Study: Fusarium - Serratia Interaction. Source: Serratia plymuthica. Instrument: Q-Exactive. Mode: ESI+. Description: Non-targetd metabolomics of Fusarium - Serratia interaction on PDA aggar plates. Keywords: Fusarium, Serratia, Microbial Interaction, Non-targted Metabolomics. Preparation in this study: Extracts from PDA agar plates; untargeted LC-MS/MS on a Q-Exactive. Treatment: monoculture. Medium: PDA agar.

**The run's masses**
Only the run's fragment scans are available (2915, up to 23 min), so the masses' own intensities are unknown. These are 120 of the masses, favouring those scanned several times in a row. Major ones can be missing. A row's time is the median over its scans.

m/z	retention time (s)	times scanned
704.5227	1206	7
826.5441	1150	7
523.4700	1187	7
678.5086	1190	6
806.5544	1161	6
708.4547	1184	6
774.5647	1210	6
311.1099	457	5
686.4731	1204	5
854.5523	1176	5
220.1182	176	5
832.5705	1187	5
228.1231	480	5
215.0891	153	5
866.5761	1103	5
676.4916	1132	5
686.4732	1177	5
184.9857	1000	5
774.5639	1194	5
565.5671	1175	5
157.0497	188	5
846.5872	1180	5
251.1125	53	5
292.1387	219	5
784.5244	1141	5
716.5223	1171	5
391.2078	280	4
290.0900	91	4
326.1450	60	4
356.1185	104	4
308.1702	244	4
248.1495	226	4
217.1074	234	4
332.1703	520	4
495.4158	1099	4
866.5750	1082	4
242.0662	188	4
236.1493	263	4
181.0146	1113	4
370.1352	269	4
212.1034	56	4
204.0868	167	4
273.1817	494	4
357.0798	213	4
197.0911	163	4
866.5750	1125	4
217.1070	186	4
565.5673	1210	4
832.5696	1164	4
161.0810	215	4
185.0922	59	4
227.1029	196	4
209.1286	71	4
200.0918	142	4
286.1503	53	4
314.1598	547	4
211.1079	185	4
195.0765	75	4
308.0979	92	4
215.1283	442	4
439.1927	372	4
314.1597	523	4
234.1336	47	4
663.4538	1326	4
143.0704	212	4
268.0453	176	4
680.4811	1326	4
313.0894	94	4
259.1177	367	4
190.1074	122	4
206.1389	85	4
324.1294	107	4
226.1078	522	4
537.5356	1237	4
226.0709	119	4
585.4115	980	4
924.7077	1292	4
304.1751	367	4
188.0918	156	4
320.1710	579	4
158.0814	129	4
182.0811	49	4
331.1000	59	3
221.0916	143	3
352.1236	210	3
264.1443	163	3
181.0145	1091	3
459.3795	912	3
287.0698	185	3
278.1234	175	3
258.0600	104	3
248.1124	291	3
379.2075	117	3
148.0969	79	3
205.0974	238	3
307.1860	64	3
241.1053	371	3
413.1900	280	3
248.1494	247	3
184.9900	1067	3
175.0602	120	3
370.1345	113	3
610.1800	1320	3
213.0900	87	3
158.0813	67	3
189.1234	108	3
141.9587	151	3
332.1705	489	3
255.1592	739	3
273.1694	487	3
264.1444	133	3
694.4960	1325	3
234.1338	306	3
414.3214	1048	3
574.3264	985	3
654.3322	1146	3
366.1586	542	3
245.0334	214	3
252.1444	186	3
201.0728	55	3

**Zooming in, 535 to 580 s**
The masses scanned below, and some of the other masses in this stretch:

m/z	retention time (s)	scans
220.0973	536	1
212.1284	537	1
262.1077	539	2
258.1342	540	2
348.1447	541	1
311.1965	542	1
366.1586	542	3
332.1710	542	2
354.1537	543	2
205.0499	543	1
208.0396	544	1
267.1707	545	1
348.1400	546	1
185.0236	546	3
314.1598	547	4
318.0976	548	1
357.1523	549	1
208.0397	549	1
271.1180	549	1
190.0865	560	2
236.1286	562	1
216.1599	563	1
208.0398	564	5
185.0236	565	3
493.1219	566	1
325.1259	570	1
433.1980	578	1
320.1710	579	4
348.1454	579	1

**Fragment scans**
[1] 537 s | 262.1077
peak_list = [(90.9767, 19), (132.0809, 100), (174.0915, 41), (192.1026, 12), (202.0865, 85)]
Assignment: Ion formula C14H16NO4+; adduct and structure open.
Assigned peaks:
- 132.0809 = C9H10N+
- 174.0915 = C11H12NO+ loss of C3H4O3
- 192.1026 = C11H14NO2+ loss of C3H2O2
- 202.0865 = C12H12NO2+ loss of C2H4O2

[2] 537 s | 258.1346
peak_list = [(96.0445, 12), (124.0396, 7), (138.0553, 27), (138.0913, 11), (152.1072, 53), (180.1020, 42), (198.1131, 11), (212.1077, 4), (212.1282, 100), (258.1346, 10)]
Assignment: C12H20NO5+; most likely C12H19NO5 as [M+H]+. No structure assigned. Likely class: Carboxylic acids and derivatives.
Assigned peaks:
- 96.0445 = C5H6NO+
- 124.0396 = C6H6NO2+
- 138.0553 = C7H8NO2+
- 138.0913 = C8H12NO+
- 152.1072 = C9H14NO+
- 180.1020 = C10H14NO2+ loss of C2H6O3
- 198.1131 = C10H16NO3+ loss of C2H4O2
- 212.1282 = C11H18NO3+ loss of CH2O2
- 258.1346 = C12H20NO5+ (precursor)

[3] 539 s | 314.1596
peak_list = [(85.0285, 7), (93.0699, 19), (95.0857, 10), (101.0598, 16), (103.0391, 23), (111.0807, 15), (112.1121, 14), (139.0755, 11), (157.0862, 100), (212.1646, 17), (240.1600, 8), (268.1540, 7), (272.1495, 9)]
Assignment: Ion formula C15H24NO6+; adduct and structure open.
Assigned peaks:
- 85.0285 = C4H5O2+
- 93.0699 = C7H9+
- 95.0857 = C7H11+
- 101.0598 = C5H9O2+
- 103.0391 = C4H7O3+
- 111.0807 = C7H11O+
- 112.1121 = C7H14N+
- 139.0755 = C8H11O2+
- 157.0862 = C8H13O3+
- 212.1646 = C12H22NO2+
- 240.1600 = C13H22NO3+ loss of C2H2O3
- 268.1540 = C14H22NO4+ loss of CH2O2
- 272.1495 = C13H22NO5+ loss of C2H2O

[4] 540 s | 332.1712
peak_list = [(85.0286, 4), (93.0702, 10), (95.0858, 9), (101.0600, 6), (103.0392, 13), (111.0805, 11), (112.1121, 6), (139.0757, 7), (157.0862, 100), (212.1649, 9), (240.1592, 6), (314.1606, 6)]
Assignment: Ion formula C15H26NO7+; adduct and structure open.
Assigned peaks:
- 85.0286 = C4H5O2+
- 93.0702 = C7H9+
- 95.0858 = C7H11+
- 101.0600 = C5H9O2+
- 103.0392 = C4H7O3+
- 111.0805 = C7H11O+
- 112.1121 = C7H14N+
- 139.0757 = C8H11O2+
- 157.0862 = C8H13O3+
- 212.1649 = C12H22NO2+
- 240.1592 = C13H22NO3+ loss of C2H4O4
- 314.1606 = C15H24NO6+ loss of H2O

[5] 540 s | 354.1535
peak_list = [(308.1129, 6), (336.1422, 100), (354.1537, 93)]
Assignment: C15H25NNaO7+; most likely C15H25NO7 as [M+Na]+. No structure assigned. This ion alone may not settle the call.
Assigned peaks:
- 336.1422 = C15H23NNaO6+ loss of H2O
- 354.1537 = C15H25NNaO7+ (precursor)

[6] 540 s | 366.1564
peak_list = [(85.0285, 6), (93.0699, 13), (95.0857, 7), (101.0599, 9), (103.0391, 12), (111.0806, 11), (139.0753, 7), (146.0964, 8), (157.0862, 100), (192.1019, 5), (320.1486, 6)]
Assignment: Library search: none. Formula candidates: C18H24NO7+ 0.63. The first would be C18H23NO7 as [M+H]+. If C18H24NO7+: assigned product ions: 320.1486 C17H22NO5+, 192.1019 C11H14NO2+, 157.0862 C8H13O3+, 146.0964 C10H12N+, 139.0753 C8H11O2+, 111.0806 C7H11O+, 103.0391 C4H7O3+, 101.0599 C5H9O2+, 95.0857 C7H11+, 93.0699 C7H9+, 85.0285 C4H5O2+.

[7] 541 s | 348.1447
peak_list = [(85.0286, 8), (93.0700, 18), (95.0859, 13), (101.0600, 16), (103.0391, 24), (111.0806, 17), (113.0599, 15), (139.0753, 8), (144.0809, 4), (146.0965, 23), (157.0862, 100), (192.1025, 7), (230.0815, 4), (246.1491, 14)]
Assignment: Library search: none. Formula candidates: C18H22NO6+ 0.89. If C18H22NO6+: fragments: 246.1491 C15H20NO2+, 230.0815 C13H12NO3+, 192.1025 C11H14NO2+, 157.0862 C8H13O3+, 146.0965 C10H12N+, 144.0809 C10H10N+, 139.0753 C8H11O2+, 113.0599 C6H9O2+, 111.0806 C7H11O+, 103.0391 C4H7O3+, 101.0600 C5H9O2+, 95.0859 C7H11+, 93.0700 C7H9+, 85.0286 C4H5O2+.

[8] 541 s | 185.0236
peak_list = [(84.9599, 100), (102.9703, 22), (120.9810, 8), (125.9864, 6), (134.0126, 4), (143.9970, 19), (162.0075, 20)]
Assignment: Probably not a sample metabolite as such: calcium adduct ion, CaC5H9N2O3+.

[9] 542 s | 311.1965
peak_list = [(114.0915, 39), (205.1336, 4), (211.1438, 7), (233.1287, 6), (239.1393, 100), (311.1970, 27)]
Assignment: Ion formula probably C16H27N2O4+.
Assigned peaks:
- 114.0915 = C6H12NO+
- 205.1336 = C12H17N2O+
- 211.1438 = C11H19N2O2+
- 233.1287 = C13H17N2O2+
- 239.1393 = C12H19N2O3+ loss of C4H8O
- 311.1970 = C16H27N2O4+ (precursor)

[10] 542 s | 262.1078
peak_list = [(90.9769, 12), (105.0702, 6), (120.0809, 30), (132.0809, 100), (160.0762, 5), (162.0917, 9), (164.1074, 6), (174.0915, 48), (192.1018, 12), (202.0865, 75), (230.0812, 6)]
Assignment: Ion formula C14H16NO4+; adduct and structure open.
Assigned peaks:
- 105.0702 = C8H9+
- 120.0809 = C8H10N+
- 132.0809 = C9H10N+
- 160.0762 = C10H10NO+
- 162.0917 = C10H12NO+
- 164.1074 = C10H14NO+ loss of C4H2O3
- 174.0915 = C11H12NO+ loss of C3H4O3
- 192.1018 = C11H14NO2+ loss of C3H2O2
- 202.0865 = C12H12NO2+ loss of C2H4O2
- 230.0812 = C13H12NO3+ loss of CH4O

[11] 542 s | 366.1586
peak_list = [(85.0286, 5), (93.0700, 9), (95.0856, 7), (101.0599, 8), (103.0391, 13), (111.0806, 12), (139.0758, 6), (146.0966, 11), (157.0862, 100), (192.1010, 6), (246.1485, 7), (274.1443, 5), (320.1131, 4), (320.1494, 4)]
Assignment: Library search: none. Formula candidates: C18H25ClN3O3+ 0.13. Low-mass fragments fit 157.0862 C8H13O3+, 146.0966 C10H12N+, 111.0806 C7H11O+, 103.0391 C4H7O3+, 101.0599 C5H9O2+, 95.0856 C7H11+, 93.0700 C7H9+.

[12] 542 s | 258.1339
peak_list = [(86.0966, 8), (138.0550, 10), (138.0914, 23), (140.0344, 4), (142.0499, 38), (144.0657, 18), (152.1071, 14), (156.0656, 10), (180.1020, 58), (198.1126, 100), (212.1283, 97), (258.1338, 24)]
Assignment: C12H20NO5+; most likely C12H19NO5 as [M+H]+. No structure assigned. Likely class: Carboxylic acids and derivatives.
Assigned peaks:
- 86.0966 = C5H12N+
- 138.0550 = C7H8NO2+
- 138.0914 = C8H12NO+
- 140.0344 = C6H6NO3+
- 142.0499 = C6H8NO3+
- 144.0657 = C6H10NO3+
- 152.1071 = C9H14NO+
- 156.0656 = C7H10NO3+
- 180.1020 = C10H14NO2+ loss of C2H6O3
- 198.1126 = C10H16NO3+ loss of C2H4O2
- 212.1283 = C11H18NO3+ loss of CH2O2
- 258.1338 = C12H20NO5+ (precursor)
Possible structures for C12H19NO5 [M+H]+ (probability):
- 8% COC(=O)C1CC(=O)N(C(CC(C)C)C(=O)O)C1
- 4% COC(=O)C1CCC(=O)N1C(CC(C)C)C(=O)O (in silico)
- 88% none of these

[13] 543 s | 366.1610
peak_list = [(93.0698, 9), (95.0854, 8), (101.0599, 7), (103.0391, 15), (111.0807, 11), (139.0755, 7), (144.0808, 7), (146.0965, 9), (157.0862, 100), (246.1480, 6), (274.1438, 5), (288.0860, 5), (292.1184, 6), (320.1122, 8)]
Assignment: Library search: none. No formula scored well. Low-mass fragments fit 157.0862 C8H13O3+, 146.0965 C10H12N+, 144.0808 C10H10N+, 111.0807 C7H11O+, 103.0391 C4H7O3+, 101.0599 C5H9O2+, 95.0854 C7H11+, 93.0698 C7H9+.

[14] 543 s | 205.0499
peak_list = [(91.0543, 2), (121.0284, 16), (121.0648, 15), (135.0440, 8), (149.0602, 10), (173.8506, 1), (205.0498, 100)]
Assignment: C11H9O4+; most likely C11H8O4 as [M+H]+. No structure assigned.
Assigned peaks:
- 91.0543 = C7H7+
- 121.0284 = C7H5O2+ loss of C4H4O2
- 121.0648 = C8H9O+ loss of C3O3
- 135.0440 = C8H7O2+ loss of C3H2O2
- 149.0602 = C9H9O2+ loss of C2O2
- 205.0498 = C11H9O4+ (precursor)
Possible structures for C11H8O4 [M+H]+ (probability):
- 5% 3-hydroxy-2-(4-hydroxyphenyl)pyran-4-one, O=c1ccoc(-c2ccc(O)cc2)c1O
- 5% 6-[(E)-2-(furan-2-yl)ethenyl]-4-hydroxypyran-2-one, O=c1cc(O)cc(C=Cc2ccco2)o1
- 90% none of these

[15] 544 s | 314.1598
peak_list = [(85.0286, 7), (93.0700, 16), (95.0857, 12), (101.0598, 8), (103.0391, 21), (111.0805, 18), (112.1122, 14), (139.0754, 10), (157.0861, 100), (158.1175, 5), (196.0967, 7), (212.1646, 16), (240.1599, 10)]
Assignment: Ion formula C15H24NO6+; adduct and structure open.
Assigned peaks:
- 85.0286 = C4H5O2+
- 93.0700 = C7H9+
- 95.0857 = C7H11+
- 101.0598 = C5H9O2+
- 103.0391 = C4H7O3+
- 111.0805 = C7H11O+
- 112.1122 = C7H14N+
- 139.0754 = C8H11O2+
- 157.0861 = C8H13O3+
- 158.1175 = C8H16NO2+
- 196.0967 = C10H14NO3+
- 212.1646 = C12H22NO2+
- 240.1599 = C13H22NO3+ loss of C2H2O3

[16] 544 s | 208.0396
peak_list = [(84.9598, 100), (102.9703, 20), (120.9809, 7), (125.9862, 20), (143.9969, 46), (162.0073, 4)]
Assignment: Probably not a sample metabolite as such: calcium adduct ion, CaC7H10N3O2+.

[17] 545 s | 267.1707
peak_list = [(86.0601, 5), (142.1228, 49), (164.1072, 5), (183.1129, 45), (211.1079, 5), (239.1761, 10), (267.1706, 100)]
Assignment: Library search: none. Formula candidates: C14H23N2O3+ 0.87. The first would be C14H22N2O3 as [M+H]+. If C14H23N2O3+: assigned product ions: 239.1761 C13H23N2O2+, 211.1079 C10H15N2O3+, 183.1129 C9H15N2O2+, 164.1072 C10H14NO+, 142.1228 C8H16NO+, 86.0601 C4H8NO+. Precursor loses CO to 239.1761, C4H8 to 211.1079.

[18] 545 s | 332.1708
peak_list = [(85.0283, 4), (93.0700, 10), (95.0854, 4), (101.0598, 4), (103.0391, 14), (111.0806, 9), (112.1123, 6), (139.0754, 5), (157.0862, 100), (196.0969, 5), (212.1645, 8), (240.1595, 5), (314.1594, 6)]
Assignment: Appears at about the same time as scan 5, and together they fit one molecule, C15H25NO7, as [M+Na]+ there and [M+H]+ here. That would make the ion C15H26NO7+.
Assigned peaks:
- 85.0283 = C4H5O2+
- 93.0700 = C7H9+
- 95.0854 = C7H11+
- 101.0598 = C5H9O2+
- 103.0391 = C4H7O3+
- 111.0806 = C7H11O+
- 112.1123 = C7H14N+
- 139.0754 = C8H11O2+
- 157.0862 = C8H13O3+
- 196.0969 = C10H14NO3+
- 212.1645 = C12H22NO2+
- 240.1595 = C13H22NO3+ loss of C2H4O4
- 314.1594 = C15H24NO6+ loss of H2O

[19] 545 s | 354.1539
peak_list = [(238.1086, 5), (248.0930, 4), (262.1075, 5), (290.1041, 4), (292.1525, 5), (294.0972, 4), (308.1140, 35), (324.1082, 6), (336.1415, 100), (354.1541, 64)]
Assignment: C15H25NNaO7+; most likely C15H25NO7 as [M+Na]+. No structure assigned. This ion alone may not settle the call.
Assigned peaks:
- 238.1086 = C12H16NO4+
- 248.0930 = C13H14NO4+
- 262.1075 = C14H16NO4+
- 292.1525 = C14H23NNaO4+ loss of CH2O3
- 336.1415 = C15H23NNaO6+ loss of H2O
- 354.1541 = C15H25NNaO7+ (precursor)

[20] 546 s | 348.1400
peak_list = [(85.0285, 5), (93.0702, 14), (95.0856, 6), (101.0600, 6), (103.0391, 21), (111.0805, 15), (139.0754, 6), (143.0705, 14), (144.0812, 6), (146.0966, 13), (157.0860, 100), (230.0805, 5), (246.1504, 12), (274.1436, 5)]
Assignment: C13H22N3O8+ fits the precursor's mass; [M+H]+ of C13H21N3O8. Structure not assigned.
Assigned peaks:
- 85.0285 = C4H5O2+
- 93.0702 = C7H9+
- 95.0856 = C7H11+
- 101.0600 = C5H9O2+
- 103.0391 = C4H7O3+
- 111.0805 = C7H11O+
- 139.0754 = C8H11O2+
- 143.0705 = C7H11O3+
- 144.0812 = C10H10N+
- 146.0966 = C10H12N+
- 157.0860 = C8H13O3+

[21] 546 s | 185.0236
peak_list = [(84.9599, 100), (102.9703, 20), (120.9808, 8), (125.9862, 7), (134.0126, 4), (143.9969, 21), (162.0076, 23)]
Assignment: Probably not a sample metabolite as such: calcium adduct ion, CaC5H9N2O3+.

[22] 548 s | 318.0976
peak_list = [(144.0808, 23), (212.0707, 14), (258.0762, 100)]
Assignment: Level 4: C16H15NO6 | [M+H]+.
Assigned peaks:
- 144.0808 = C10H10N+
- 212.0707 = C13H10NO2+
- 258.0762 = C14H12NO4+ loss of C2H4O2

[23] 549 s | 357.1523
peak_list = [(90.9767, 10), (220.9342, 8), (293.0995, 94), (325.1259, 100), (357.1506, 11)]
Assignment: C15H26NaO8+; most likely C15H26O8 as [M+Na]+. No structure assigned.
Assigned peaks:
- 325.1259 = C14H22NaO7+ loss of CH4O
- 357.1506 = C15H26NaO8+ (precursor)

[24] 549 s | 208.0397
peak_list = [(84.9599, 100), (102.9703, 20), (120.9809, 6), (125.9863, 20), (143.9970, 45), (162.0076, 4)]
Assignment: Probably not a sample metabolite as such: calcium adduct ion, CaC7H10N3O2+.

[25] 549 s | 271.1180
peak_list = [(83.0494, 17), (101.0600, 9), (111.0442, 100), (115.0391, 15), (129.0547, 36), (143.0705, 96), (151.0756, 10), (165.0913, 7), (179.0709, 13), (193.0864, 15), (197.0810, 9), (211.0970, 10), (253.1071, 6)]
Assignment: Ion formula probably C13H19O6+.
Assigned peaks:
- 83.0494 = C5H7O+
- 101.0600 = C5H9O2+
- 111.0442 = C6H7O2+
- 115.0391 = C5H7O3+
- 129.0547 = C6H9O3+
- 143.0705 = C7H11O3+
- 151.0756 = C9H11O2+
- 165.0913 = C10H13O2+
- 179.0709 = C10H11O3+ loss of C3H8O3
- 193.0864 = C11H13O3+ loss of C2H6O3
- 197.0810 = C10H13O4+ loss of C3H6O2
- 211.0970 = C11H15O4+ loss of C2H4O2
- 253.1071 = C13H17O5+ loss of H2O

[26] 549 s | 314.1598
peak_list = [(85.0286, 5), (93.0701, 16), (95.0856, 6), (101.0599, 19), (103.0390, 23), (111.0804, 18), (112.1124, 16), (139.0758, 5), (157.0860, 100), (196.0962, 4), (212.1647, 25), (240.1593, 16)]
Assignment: Ion formula C15H24NO6+; adduct and structure open.
Assigned peaks:
- 85.0286 = C4H5O2+
- 93.0701 = C7H9+
- 95.0856 = C7H11+
- 101.0599 = C5H9O2+
- 103.0390 = C4H7O3+
- 111.0804 = C7H11O+
- 112.1124 = C7H14N+
- 139.0758 = C8H11O2+
- 157.0860 = C8H13O3+
- 196.0962 = C10H14NO3+
- 212.1647 = C12H22NO2+
- 240.1593 = C13H22NO3+ loss of C2H2O3

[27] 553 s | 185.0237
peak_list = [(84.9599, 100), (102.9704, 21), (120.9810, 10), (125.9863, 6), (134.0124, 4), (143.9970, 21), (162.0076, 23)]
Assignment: Probably not a sample metabolite as such: calcium adduct ion, CaC5H9N2O3+.

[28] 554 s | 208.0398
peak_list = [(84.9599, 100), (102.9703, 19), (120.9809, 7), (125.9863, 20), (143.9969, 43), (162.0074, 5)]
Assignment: Probably not a sample metabolite as such: calcium adduct ion, CaC7H10N3O2+.

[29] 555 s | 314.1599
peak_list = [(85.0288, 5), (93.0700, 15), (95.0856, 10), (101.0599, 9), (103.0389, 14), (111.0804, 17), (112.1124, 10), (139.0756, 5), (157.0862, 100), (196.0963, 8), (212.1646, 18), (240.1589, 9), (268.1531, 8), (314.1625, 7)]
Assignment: Ion formula C15H24NO6+; adduct and structure open.
Assigned peaks:
- 85.0288 = C4H5O2+
- 93.0700 = C7H9+
- 95.0856 = C7H11+
- 101.0599 = C5H9O2+
- 103.0389 = C4H7O3+
- 111.0804 = C7H11O+
- 112.1124 = C7H14N+
- 139.0756 = C8H11O2+
- 157.0862 = C8H13O3+
- 196.0963 = C10H14NO3+
- 212.1646 = C12H22NO2+
- 240.1589 = C13H22NO3+ loss of C2H2O3
- 268.1531 = C14H22NO4+ loss of CH2O2
- 314.1625 = C15H24NO6+ (precursor)

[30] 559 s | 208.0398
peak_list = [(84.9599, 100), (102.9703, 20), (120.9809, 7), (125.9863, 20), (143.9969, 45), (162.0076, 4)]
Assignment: Probably not a sample metabolite as such: calcium adduct ion, CaC7H10N3O2+.

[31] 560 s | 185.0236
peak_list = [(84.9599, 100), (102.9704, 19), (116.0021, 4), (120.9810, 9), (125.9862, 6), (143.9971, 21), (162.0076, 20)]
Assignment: Probably not a sample metabolite as such: calcium adduct ion, CaC5H9N2O3+.

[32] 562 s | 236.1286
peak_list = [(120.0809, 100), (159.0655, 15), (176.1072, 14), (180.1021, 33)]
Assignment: C13H18NO3+; most likely C13H17NO3 as [M+H]+. No structure assigned. Likely class: Carboxylic acids and derivatives.
Assigned peaks:
- 120.0809 = C8H10N+
- 176.1072 = C11H14NO+ loss of C2H4O2
- 180.1021 = C10H14NO2+ loss of C3H4O
Possible structures for C13H17NO3 [M+H]+ (probability):
- 10% methyl (2S)-3-phenyl-2-(propanoylamino)propanoate, CCC(=O)NC(Cc1ccccc1)C(=O)OC
- 90% none of these

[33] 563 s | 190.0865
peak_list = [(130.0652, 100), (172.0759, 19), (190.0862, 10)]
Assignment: C11H12NO2+; most likely C11H11NO2 as [M+H]+. No structure assigned.
Assigned peaks:
- 130.0652 = C9H8N+ loss of C2H4O2
- 172.0759 = C11H10NO+ loss of H2O
- 190.0862 = C11H12NO2+ (precursor)

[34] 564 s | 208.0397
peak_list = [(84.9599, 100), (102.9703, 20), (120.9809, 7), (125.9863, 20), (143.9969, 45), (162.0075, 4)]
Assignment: Probably not a sample metabolite as such: calcium adduct ion, CaC7H10N3O2+.

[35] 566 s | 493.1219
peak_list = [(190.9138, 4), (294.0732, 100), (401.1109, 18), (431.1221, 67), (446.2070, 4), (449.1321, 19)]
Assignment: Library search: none. Formula candidates: C23H22N2NaO9+ 0.22. Precursor loses CO2 to 449.1321.

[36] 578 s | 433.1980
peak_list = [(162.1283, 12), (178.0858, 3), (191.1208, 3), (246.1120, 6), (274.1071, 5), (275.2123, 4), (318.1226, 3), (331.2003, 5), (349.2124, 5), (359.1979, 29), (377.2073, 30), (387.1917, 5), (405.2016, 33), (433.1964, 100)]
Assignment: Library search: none. Formula candidates: C22H29N2O7+ 0.82. The first would be C22H28N2O7 as [M+H]+. If C22H29N2O7+: assigned product ions: 405.2016 C21H29N2O6+, 387.1917 C21H27N2O5+, 377.2073 C20H29N2O5+, 359.1979 C20H27N2O4+, 349.2124 C19H29N2O4+, 331.2003 C19H27N2O3+, 274.1071 C15H16NO4+, 246.1120 C14H16NO3+, 178.0858 C10H12NO2+, 162.1283 C11H16N+. Precursor loses CO to 405.2016, CH2O2 to 387.1917, C2H2O3 to 359.1979.

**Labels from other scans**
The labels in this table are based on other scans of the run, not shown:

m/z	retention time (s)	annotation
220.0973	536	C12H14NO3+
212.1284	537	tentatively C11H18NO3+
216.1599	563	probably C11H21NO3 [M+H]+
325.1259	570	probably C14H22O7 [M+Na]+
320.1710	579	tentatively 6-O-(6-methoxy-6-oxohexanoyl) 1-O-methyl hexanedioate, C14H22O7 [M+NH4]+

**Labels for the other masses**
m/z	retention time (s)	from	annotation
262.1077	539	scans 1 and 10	C14H16NO4+
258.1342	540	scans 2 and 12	probably C12H19NO5 [M+H]+
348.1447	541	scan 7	unlabelled
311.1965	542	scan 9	tentatively C16H27N2O4+
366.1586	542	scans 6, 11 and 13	unlabelled
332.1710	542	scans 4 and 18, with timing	probably [M+H]+ of the molecule that gives 354.1537 (C15H25NO7)
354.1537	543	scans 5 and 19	probably C15H25NO7 [M+Na]+
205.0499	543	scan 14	probably C11H8O4 [M+H]+
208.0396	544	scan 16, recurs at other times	probably a calcium adduct ion (perhaps background, or a peak's tail)
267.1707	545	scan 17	unlabelled
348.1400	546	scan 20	probably C13H21N3O8 [M+H]+
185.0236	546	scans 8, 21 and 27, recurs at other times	probably a calcium adduct ion (perhaps background, or a peak's tail)
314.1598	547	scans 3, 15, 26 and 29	C15H24NO6+
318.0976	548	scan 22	probably C16H15NO6 [M+H]+
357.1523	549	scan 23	probably C15H26O8 [M+Na]+
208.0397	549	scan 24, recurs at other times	probably a calcium adduct ion (perhaps background, or a peak's tail)
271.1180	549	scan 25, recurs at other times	tentatively C13H19O6+ (perhaps background, or a peak's tail)
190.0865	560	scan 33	probably C11H11NO2 [M+H]+
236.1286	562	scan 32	probably C13H17NO3 [M+H]+
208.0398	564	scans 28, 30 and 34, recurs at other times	probably a calcium adduct ion (perhaps background, or a peak's tail)
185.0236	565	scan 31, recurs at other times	probably a calcium adduct ion (perhaps background, or a peak's tail)
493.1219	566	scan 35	unlabelled
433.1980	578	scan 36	unlabelled
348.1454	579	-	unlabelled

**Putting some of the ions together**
- At 543 s, 2 masses probably come from one molecule, C15H25NO7: 354.1537 [M+Na]+ and 332.1710 [M+H]+.